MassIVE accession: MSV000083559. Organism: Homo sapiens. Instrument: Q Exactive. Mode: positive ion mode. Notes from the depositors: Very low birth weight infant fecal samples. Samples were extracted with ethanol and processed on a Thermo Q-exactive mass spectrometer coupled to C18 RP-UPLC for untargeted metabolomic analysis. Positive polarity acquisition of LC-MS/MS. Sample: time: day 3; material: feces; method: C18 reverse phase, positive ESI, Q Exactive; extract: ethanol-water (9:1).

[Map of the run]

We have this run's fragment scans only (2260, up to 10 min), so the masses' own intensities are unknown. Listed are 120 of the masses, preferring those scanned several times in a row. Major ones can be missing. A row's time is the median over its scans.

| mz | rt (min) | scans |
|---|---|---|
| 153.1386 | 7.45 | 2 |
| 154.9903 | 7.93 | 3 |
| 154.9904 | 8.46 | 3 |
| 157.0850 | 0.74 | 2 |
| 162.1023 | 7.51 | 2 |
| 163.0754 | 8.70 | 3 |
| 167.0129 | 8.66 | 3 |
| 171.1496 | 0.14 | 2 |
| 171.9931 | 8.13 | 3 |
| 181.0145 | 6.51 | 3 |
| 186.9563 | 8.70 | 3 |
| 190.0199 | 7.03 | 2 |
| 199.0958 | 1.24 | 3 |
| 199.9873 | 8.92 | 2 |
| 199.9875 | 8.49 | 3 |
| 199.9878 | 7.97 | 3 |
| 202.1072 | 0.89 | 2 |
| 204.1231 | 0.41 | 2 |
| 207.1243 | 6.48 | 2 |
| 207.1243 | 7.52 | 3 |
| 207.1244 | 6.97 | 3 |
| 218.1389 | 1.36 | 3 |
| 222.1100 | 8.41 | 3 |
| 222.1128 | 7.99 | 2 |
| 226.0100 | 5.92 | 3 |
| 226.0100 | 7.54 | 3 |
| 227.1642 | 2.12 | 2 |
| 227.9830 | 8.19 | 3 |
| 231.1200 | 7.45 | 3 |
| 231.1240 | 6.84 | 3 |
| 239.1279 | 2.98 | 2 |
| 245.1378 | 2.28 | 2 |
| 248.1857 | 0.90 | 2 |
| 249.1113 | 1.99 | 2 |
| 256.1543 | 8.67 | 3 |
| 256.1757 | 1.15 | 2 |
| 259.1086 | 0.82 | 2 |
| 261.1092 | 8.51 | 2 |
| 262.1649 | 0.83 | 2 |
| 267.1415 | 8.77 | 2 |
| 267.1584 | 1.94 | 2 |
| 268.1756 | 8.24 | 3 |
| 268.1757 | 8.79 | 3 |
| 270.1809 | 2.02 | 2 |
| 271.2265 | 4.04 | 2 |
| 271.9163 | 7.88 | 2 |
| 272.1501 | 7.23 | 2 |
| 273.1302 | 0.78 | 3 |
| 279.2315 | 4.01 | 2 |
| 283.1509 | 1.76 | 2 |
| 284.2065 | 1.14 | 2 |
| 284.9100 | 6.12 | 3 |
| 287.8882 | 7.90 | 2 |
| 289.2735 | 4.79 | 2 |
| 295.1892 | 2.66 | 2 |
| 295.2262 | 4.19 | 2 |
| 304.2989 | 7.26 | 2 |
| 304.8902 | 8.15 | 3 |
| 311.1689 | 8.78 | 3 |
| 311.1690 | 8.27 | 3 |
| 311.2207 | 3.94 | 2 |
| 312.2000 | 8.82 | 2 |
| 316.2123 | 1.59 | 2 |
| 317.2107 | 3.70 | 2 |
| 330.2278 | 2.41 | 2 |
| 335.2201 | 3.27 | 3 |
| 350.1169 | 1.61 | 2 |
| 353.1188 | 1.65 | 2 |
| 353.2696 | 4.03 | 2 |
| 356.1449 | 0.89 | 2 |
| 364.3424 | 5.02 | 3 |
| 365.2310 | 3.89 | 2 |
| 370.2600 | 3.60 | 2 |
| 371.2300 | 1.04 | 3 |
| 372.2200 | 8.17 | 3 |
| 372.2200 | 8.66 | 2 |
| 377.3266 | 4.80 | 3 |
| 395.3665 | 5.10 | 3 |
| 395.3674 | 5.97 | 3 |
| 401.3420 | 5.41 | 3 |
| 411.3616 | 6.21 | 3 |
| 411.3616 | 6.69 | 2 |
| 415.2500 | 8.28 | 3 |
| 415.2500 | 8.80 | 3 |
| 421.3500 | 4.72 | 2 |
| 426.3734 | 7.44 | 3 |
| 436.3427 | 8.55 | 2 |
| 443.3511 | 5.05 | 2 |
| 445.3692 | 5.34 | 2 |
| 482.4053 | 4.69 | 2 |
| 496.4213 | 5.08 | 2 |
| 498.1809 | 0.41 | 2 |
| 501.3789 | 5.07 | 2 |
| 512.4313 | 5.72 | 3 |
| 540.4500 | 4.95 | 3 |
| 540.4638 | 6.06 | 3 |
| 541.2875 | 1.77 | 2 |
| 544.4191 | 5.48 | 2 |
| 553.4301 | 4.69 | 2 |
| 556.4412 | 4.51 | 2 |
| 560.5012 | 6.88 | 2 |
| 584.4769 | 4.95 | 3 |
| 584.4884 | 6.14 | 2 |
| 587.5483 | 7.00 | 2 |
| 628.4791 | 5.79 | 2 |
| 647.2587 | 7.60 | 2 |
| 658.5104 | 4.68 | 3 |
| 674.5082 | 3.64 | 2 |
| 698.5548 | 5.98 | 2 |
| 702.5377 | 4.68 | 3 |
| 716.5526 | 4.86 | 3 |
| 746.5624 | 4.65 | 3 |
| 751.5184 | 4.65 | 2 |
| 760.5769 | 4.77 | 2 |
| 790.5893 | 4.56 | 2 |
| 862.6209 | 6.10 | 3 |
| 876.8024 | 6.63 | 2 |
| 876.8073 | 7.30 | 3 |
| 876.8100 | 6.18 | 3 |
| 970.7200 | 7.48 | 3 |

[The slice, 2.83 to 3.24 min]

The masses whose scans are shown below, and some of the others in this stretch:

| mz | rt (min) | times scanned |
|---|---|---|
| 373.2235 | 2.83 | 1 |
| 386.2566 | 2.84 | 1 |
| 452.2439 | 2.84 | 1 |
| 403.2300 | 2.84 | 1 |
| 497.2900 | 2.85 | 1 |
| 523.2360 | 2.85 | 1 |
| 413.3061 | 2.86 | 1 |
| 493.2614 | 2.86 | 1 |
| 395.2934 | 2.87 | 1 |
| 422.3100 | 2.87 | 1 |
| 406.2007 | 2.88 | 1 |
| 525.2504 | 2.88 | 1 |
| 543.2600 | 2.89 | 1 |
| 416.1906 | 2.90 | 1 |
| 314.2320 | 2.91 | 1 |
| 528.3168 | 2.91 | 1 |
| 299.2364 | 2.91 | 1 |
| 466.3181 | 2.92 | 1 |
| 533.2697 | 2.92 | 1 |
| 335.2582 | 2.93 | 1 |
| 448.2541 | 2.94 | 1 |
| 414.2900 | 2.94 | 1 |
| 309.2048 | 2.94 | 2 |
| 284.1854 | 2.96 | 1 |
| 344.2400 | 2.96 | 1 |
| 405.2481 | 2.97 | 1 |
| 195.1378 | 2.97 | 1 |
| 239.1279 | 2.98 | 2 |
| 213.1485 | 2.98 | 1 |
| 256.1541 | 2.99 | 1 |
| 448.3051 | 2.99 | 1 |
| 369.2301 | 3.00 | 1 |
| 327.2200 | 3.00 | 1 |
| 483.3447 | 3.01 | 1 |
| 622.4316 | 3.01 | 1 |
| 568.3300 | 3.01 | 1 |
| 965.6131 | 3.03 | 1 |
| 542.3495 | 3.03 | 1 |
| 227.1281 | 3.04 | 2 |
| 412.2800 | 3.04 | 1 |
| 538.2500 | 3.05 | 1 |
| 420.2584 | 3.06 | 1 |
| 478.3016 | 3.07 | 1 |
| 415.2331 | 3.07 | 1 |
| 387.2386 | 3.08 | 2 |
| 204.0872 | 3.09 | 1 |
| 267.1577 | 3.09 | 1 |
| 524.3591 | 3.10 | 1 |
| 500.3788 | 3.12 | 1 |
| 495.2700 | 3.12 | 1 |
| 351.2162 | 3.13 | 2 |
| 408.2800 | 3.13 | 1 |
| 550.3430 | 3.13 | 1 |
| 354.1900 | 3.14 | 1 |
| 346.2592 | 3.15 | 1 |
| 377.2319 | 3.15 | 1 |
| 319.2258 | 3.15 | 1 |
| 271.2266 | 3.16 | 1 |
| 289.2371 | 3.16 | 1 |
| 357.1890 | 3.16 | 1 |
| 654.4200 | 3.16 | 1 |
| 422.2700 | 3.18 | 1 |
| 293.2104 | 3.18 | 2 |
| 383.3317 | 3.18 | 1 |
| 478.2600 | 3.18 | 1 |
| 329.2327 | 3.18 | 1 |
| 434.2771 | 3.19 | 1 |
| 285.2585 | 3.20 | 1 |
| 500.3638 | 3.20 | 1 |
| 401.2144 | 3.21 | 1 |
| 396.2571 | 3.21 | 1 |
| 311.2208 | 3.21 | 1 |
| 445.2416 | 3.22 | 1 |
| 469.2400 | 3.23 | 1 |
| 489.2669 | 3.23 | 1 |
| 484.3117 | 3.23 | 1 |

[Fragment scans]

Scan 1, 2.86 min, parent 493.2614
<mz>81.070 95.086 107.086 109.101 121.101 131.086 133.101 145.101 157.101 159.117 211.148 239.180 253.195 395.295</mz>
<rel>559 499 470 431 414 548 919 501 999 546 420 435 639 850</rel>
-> Small ions: 159.117 C12H15+, 157.101 C12H13+, 133.101 C10H13+, 131.086 C10H11+, 81.070 C6H9+. Ranked ion formulas (unconfirmed): C27H41O6S+ 0.31. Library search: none.

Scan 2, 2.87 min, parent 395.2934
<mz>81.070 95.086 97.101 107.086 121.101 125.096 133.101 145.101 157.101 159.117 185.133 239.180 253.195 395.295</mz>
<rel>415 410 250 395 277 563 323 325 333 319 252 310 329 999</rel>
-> Composition C27H39O2+; not identified further. (p = 0.92).
Possible structures (probability):
Calcipotriol, C=C1C(=CC=C2CCCC3(C)C2CCC3C(C)C=CC(O)C2CC2)CC(O)CC1O as [M+H-H2O]+ (7%)
Cryptogenin, CC(CO)CCC(=O)C(C)C1C(=O)CC2C3CC=C4CC(O)CCC4(C)C3CCC21C as [M+H-2H2O]+ (4%)
other (89%)

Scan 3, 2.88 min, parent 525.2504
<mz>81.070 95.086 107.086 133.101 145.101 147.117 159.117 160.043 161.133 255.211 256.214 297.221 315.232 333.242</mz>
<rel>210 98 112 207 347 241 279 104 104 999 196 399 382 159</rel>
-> Assigned product ions: 315.232 C21H31O2+, 297.221 C21H29O+, 255.211 C19H27+, 145.101 C11H13+. Best ion formula, uncertain: C27H41O8S+. (p = 0.54)

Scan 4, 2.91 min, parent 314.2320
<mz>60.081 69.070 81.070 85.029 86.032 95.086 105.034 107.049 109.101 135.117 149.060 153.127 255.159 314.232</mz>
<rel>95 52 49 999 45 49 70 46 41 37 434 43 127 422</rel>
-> Fragments: 255.159 C14H23O4+, 149.060 C9H9O2+, 85.029 C4H5O2+. Lipid: CAR 10:1 (C17H31NO4, [M+H]+). The chain is known only by its carbons and double bonds.

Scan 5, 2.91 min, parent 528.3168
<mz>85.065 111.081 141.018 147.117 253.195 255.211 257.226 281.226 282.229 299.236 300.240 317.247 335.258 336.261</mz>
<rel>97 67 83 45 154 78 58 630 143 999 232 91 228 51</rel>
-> Ion C27H46NO9+, likely [M+NH4]+ of C27H42O9; structure open. (p = 0.95) Class: Steroids and steroid derivatives.

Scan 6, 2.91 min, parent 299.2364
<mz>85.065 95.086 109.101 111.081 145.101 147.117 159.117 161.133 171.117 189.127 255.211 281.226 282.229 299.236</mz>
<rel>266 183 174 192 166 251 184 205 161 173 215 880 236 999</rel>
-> Fragment formulas: 281.226 C21H29+, 255.211 C19H27+, 147.117 C11H15+, 85.065 C5H9O+. Composition C21H31O+; not identified further. (p = 1.00)

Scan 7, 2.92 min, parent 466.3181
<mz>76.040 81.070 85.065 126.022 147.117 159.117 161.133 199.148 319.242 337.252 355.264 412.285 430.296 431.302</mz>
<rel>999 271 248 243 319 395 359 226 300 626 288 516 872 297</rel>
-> Formula C26H43NO6, ion [M+H]+. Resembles glycohyocholic acid (CC(CCC(=O)NCC(=O)O)C1CCC2C3C(O)C(O)C4CC(O)CCC4(C)C3CCC12C) but not peak for peak; possibly an isomer. Ambiguous: glycocholic acid (CC(CCC(=O)NCC(=O)O)C1CCC2C3C(O)CC4CC(O)CCC4(C)C3CC(O)C12C) fits too.

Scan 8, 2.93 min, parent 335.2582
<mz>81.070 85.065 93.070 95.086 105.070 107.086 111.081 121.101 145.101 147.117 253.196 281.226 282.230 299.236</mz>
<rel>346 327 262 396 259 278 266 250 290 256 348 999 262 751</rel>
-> Fragment formulas: 299.236 C21H31O+, 281.226 C21H29+, 145.101 C11H13+, 95.086 C7H11+, 85.065 C5H9O+, 81.070 C6H9+. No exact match. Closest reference: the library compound, CC1CCC2(CO)C(C(=O)O)=CCCC2C1(C)CCC(CO)CCO ([M+H-H2O]+ 337.2373), shifted by -1.9793 (+CH2 -O). That gives C21H35O3+. Treat the relationship as a lead only.

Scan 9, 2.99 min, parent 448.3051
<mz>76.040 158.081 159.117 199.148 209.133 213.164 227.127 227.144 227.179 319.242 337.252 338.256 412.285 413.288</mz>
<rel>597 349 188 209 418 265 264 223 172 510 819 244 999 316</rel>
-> Appears at about the same time as scan 7, and the two masses fit one molecule, C26H43NO6, as [M+H]+ there and [M+H-H2O]+ here. That would make the ion C26H42NO5+.

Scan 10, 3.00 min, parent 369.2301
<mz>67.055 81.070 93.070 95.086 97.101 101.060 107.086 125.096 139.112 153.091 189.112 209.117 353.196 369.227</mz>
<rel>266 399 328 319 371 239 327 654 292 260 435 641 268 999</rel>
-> Fragments: 209.117 C12H17O3+, 189.112 C9H17O4+, 125.096 C8H13O+, 97.101 C7H13+, 93.070 C7H9+, 81.070 C6H9+. Best ion formula, uncertain: C20H33O6+. (p = 0.64)

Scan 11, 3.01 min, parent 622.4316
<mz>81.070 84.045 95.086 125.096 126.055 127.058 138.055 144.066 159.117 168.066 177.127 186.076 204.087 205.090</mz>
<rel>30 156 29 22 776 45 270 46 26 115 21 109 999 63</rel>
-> Composition C35H60NO8+; not identified further. (p = 0.96)

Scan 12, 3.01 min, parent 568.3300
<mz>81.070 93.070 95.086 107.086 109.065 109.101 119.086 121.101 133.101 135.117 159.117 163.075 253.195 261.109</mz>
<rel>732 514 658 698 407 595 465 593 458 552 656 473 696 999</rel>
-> Best ion formula, uncertain: C30H50NO7S+. A better scan would help confirm this. (p = 0.87)

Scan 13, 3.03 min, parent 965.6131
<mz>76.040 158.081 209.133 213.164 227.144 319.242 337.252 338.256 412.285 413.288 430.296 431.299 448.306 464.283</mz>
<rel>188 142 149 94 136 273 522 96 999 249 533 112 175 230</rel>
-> Small ions: 76.040 C2H6NO2+. No formula scored well. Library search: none.

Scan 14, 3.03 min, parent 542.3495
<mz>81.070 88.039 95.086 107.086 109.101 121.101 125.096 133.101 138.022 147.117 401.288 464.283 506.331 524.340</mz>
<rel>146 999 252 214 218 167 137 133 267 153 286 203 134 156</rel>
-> Ion C29H52NO6S+, likely [M+H]+ of C29H51NO6S; structure open. (p = 0.93)

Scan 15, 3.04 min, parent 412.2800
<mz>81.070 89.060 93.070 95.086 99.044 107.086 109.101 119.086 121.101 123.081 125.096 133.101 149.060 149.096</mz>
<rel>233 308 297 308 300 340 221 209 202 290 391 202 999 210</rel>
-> Best ion formula, uncertain: C24H39NNaO3+. This ion alone may not settle the call. (p = 0.74)

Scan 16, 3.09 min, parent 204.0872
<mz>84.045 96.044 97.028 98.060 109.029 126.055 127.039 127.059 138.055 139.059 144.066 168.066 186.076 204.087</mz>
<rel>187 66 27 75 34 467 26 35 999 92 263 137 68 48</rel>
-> Composition C8H14NO5+; not identified further. Possibly formed in the source. (p = 1.00)

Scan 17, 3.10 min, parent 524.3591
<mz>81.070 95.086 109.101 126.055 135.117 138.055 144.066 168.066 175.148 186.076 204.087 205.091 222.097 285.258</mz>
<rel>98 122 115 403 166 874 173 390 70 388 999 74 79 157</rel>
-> Peaks explained: 204.087 C8H14NO5+, 168.066 C8H10NO3+, 138.055 C7H8NO2+, 126.055 C6H8NO2+. Ion C29H50NO7+, likely [M+H]+ of C29H49NO7; structure open. (p = 0.96).
Possible structures for C29H49NO7 [M+H]+ (probability):
CC(=O)NC1C(OC(C)C2CCC3C4CCC5CC(O)CCC5(C)C4CCC23C)OC(CO)C(O)C1O (in silico) (8%)
CC(=O)NC1C(OC2CCC3(C)C(CCC4C3CCC3(C)C(C(C)O)CCC43)C2)OC(CO)C(O)C1O (in silico) (8%)
other (84%)

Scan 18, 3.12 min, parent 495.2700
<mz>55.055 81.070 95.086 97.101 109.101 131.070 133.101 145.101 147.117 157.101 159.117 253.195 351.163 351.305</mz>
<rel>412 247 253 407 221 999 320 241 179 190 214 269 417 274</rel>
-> Small ions: 133.101 C10H13+, 97.101 C7H13+, 95.086 C7H11+, 81.070 C6H9+, 55.055 C4H7+. Ranked ion formulas (unconfirmed): C23H44O9P+ 0.26. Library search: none.

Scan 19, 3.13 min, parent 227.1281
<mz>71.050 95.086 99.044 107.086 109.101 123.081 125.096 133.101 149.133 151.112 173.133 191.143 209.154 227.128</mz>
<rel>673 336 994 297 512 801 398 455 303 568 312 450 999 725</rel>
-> Precursor loses C5H8O4 to 95.086. Assigned product ions: 151.112 C10H15O+, 123.081 C8H11O+, 99.044 C5H7O2+, 71.050 C4H7O+. Composition C12H19O4+; not identified further. Possibly formed in the source. (p = 0.98)

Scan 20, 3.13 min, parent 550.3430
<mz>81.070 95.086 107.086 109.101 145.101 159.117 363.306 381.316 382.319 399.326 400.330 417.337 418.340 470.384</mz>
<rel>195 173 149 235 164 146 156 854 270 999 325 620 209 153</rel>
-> Precursor loses SO3 to 470.384. Composition C27H52NO8S+; not identified further.

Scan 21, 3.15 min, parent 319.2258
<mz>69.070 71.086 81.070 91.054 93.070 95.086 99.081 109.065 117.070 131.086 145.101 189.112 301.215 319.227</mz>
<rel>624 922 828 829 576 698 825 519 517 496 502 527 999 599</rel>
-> Peaks explained: 301.215 C20H29O2+, 71.086 C5H11+. Composition C20H31O3+; not identified further. (p = 1.00)

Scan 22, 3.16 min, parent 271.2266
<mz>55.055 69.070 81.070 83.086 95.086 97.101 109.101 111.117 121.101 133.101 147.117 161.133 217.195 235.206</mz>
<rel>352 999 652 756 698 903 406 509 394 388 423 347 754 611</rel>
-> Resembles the [M+H]+ spectrum of 16-hydroxypalmitic acid (O=C(O)CCCCCCCCCCCCCCCO, m/z 273.2424); the precursor differs by -H2. Formula C16H30O3, [M+H]+. Reads as two fewer hydrogens (one more ring or double bond). The formula is firmer than the structure.

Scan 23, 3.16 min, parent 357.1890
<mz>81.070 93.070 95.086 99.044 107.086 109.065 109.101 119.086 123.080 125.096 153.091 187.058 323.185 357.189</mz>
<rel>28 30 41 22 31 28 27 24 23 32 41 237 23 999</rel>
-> Assigned ions: 187.058 C6H12NaO5+, 153.091 C9H13O2+, 125.096 C8H13O+, 107.086 C8H11+, 95.086 C7H11+, 93.070 C7H9+. Ion C16H30NaO7+, likely [M+Na]+ of C16H30O7; structure open. (p = 0.84)

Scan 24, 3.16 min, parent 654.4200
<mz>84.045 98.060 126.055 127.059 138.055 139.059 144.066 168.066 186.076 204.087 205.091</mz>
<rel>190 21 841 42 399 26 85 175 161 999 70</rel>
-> Composition C35H60NO10+; not identified further. (p = 0.94)

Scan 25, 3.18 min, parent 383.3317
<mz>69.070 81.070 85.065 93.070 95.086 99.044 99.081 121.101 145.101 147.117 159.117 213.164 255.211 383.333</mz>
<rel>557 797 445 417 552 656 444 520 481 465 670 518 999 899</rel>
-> Best ion formula, uncertain: C27H43O+. (p = 0.77)

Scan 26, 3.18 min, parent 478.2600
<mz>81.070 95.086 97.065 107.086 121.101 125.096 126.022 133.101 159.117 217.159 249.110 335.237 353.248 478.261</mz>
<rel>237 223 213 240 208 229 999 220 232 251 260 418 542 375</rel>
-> Assigned ions: 353.248 C24H33O2+, 126.022 C2H8NO3S+. Ion C26H40NO5S+, likely [M+H]+ of C26H39NO5S; structure open. (p = 0.86).
Possible structures (probability):
CC(CCC(=O)NCCS(=O)(=O)O)C1CCC2C3C=CC4=CC(=O)CCC4(C)C3CCC12C as [M+H]+ (in silico) (16%)
CC(CCC(=O)NCCS(=O)(=O)O)C1CCC2C3C(O)CC4=CC(=O)CCC4(C)C3CCC12C as [M+H-H2O]+ (5%)
other (79%)

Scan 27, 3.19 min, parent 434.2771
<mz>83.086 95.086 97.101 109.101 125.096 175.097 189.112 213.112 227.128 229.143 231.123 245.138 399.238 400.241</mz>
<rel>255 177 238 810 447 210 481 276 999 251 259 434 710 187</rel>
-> Ion C21H40NO8+, likely [M+NH4]+ of C21H36O8; structure open. (p = 0.98)

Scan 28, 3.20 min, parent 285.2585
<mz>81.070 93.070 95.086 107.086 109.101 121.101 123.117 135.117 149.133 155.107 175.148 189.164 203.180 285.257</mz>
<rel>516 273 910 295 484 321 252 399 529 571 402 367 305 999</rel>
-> Small ions: 149.133 C11H17+, 135.117 C10H15+, 109.101 C8H13+, 95.086 C7H11+, 81.070 C6H9+. No formula scored well. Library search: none.

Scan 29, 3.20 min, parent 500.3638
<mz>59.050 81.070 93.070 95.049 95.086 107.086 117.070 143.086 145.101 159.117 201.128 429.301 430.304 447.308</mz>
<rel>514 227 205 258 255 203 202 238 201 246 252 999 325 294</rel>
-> Small ions: 159.117 C12H15+, 143.086 C11H11+, 95.086 C7H11+, 81.070 C6H9+, 59.050 C3H7O+. No formula scored well. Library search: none.

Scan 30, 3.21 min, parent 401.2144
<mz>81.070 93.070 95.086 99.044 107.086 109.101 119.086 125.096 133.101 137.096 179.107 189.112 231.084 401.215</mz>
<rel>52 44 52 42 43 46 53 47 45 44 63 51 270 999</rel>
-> Ion C18H34NaO8+, likely [M+Na]+ of C18H34O8; structure open. (p = 0.90)

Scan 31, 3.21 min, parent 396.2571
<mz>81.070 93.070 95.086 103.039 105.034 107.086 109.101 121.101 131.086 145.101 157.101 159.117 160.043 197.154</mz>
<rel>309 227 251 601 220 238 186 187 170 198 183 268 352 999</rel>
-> Appears at about the same time as scan 30, and together they fit one molecule, C18H34O8, as [M+Na]+ there and [M+NH4]+ here. So this ion is probably C18H38NO8+.

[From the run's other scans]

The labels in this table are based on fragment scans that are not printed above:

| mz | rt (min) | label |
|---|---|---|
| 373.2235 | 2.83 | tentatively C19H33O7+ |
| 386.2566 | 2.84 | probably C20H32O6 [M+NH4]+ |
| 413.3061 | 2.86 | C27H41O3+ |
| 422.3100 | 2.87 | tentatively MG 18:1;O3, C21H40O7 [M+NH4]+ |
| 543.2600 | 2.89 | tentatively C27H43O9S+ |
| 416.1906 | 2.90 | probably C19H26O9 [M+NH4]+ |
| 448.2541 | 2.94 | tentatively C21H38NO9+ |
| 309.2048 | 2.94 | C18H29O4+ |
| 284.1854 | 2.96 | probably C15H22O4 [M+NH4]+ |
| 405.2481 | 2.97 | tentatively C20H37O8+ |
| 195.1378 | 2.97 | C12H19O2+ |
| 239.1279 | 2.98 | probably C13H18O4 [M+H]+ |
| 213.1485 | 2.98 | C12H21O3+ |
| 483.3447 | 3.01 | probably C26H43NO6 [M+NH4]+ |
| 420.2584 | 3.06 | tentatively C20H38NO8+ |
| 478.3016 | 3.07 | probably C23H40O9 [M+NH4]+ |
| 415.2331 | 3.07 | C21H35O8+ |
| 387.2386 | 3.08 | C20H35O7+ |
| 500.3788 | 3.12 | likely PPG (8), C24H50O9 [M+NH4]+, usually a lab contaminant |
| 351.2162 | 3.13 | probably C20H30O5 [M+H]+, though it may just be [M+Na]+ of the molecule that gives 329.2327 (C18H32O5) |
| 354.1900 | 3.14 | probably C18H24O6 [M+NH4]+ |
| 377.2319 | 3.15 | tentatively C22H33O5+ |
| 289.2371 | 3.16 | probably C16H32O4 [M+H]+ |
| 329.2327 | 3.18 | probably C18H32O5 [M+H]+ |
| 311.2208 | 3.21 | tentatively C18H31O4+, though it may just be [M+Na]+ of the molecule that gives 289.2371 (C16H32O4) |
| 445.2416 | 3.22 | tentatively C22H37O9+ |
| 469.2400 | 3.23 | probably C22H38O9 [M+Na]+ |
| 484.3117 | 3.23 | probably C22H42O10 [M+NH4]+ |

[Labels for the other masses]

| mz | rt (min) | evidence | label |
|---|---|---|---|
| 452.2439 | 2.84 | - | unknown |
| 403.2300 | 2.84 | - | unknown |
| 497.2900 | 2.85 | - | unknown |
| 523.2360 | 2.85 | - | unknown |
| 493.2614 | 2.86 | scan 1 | unknown |
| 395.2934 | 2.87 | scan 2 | C27H39O2+ |
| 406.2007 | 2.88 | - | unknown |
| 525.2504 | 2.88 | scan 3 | tentatively C27H41O8S+ |
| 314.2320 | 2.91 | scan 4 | CAR 10:1, C17H31NO4 [M+H]+ |
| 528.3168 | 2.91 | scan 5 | probably C27H42O9 [M+NH4]+ |
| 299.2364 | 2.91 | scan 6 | C21H31O+ |
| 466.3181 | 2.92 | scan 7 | tentatively glycohyocholic acid or an isomer, C26H43NO6 [M+H]+ |
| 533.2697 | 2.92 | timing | probably [M+Na]+ of the molecule that gives 528.3168 (C27H42O9) |
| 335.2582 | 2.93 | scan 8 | C21H35O3+ |
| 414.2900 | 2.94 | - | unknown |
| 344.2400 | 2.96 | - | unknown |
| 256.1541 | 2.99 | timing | probably [M+NH4]+ of the molecule that gives 239.1279 (C13H18O4) |
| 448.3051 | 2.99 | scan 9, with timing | probably [M+H-H2O]+ of the molecule that gives 466.3181 (tentatively glycohyocholic acid or an isomer) |
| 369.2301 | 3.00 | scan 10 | tentatively C20H33O6+ |
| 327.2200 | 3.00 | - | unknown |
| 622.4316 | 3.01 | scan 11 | C35H60NO8+ |
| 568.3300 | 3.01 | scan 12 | tentatively C30H50NO7S+ |
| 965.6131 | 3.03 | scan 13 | unknown |
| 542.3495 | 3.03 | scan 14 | probably C29H51NO6S [M+H]+ |
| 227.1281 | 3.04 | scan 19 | C12H19O4+ |
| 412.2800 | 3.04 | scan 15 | tentatively C24H39NNaO3+ |
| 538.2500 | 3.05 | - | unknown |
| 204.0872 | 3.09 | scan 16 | C8H14NO5+ |
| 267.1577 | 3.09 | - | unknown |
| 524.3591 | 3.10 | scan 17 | probably C29H49NO7 [M+H]+ |
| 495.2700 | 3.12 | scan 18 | unknown |
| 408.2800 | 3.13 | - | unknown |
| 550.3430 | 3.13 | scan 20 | probably C27H52NO8S+ |
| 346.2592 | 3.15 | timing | probably [M+NH4]+ of the molecule that gives 329.2327 (C18H32O5) |
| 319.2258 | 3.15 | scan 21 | C20H31O3+ |
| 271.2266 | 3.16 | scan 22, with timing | probably [M+H-H2O]+ of the molecule that gives 289.2371 (C16H32O4) |
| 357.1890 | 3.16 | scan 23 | probably C16H30O7 [M+Na]+ |
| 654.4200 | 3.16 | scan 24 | C35H60NO10+ |
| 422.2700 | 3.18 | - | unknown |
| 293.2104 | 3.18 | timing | probably [M+H-2H2O]+ of the molecule that gives 329.2327 (C18H32O5) |
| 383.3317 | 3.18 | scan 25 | tentatively C27H43O+ |
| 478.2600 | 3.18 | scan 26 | probably C26H39NO5S [M+H]+ |
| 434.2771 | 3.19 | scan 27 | probably C21H36O8 [M+NH4]+ |
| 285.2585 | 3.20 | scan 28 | unknown |
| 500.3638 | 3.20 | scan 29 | unknown |
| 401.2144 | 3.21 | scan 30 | probably C18H34O8 [M+Na]+ |
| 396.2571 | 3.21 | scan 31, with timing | probably [M+NH4]+ of the molecule that gives 401.2144 (C18H34O8) |
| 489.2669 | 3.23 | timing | probably [M+Na]+ of the molecule that gives 484.3117 (C22H42O10) |

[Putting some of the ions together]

- At 2.91 min, 2 masses probably come from one molecule, C27H42O9: 528.3168 [M+NH4]+ and 533.2697 [M+Na]+.
- At 2.92 min, 2 masses probably come from one molecule, tentatively glycohyocholic acid or an isomer (C26H43NO6): 466.3181 [M+H]+ and 448.3051 [M+H-H2O]+.
- At 2.98 min, 2 masses probably come from one molecule, C13H18O4: 239.1279 [M+H]+ and 256.1541 [M+NH4]+.
- At 3.16 min, 2 masses probably come from one molecule, C16H32O4: 289.2371 [M+H]+ and 271.2266 [M+H-H2O]+.
- At 3.18 min, 3 masses probably come from one molecule, C18H32O5: 329.2327 [M+H]+, 346.2592 [M+NH4]+ and 293.2104 [M+H-2H2O]+.
- At 3.21 min, 2 masses probably come from one molecule, C18H34O8: 401.2144 [M+Na]+ and 396.2571 [M+NH4]+.
- At 3.23 min, 2 masses probably come from one molecule, C22H42O10: 484.3117 [M+NH4]+ and 489.2669 [M+Na]+.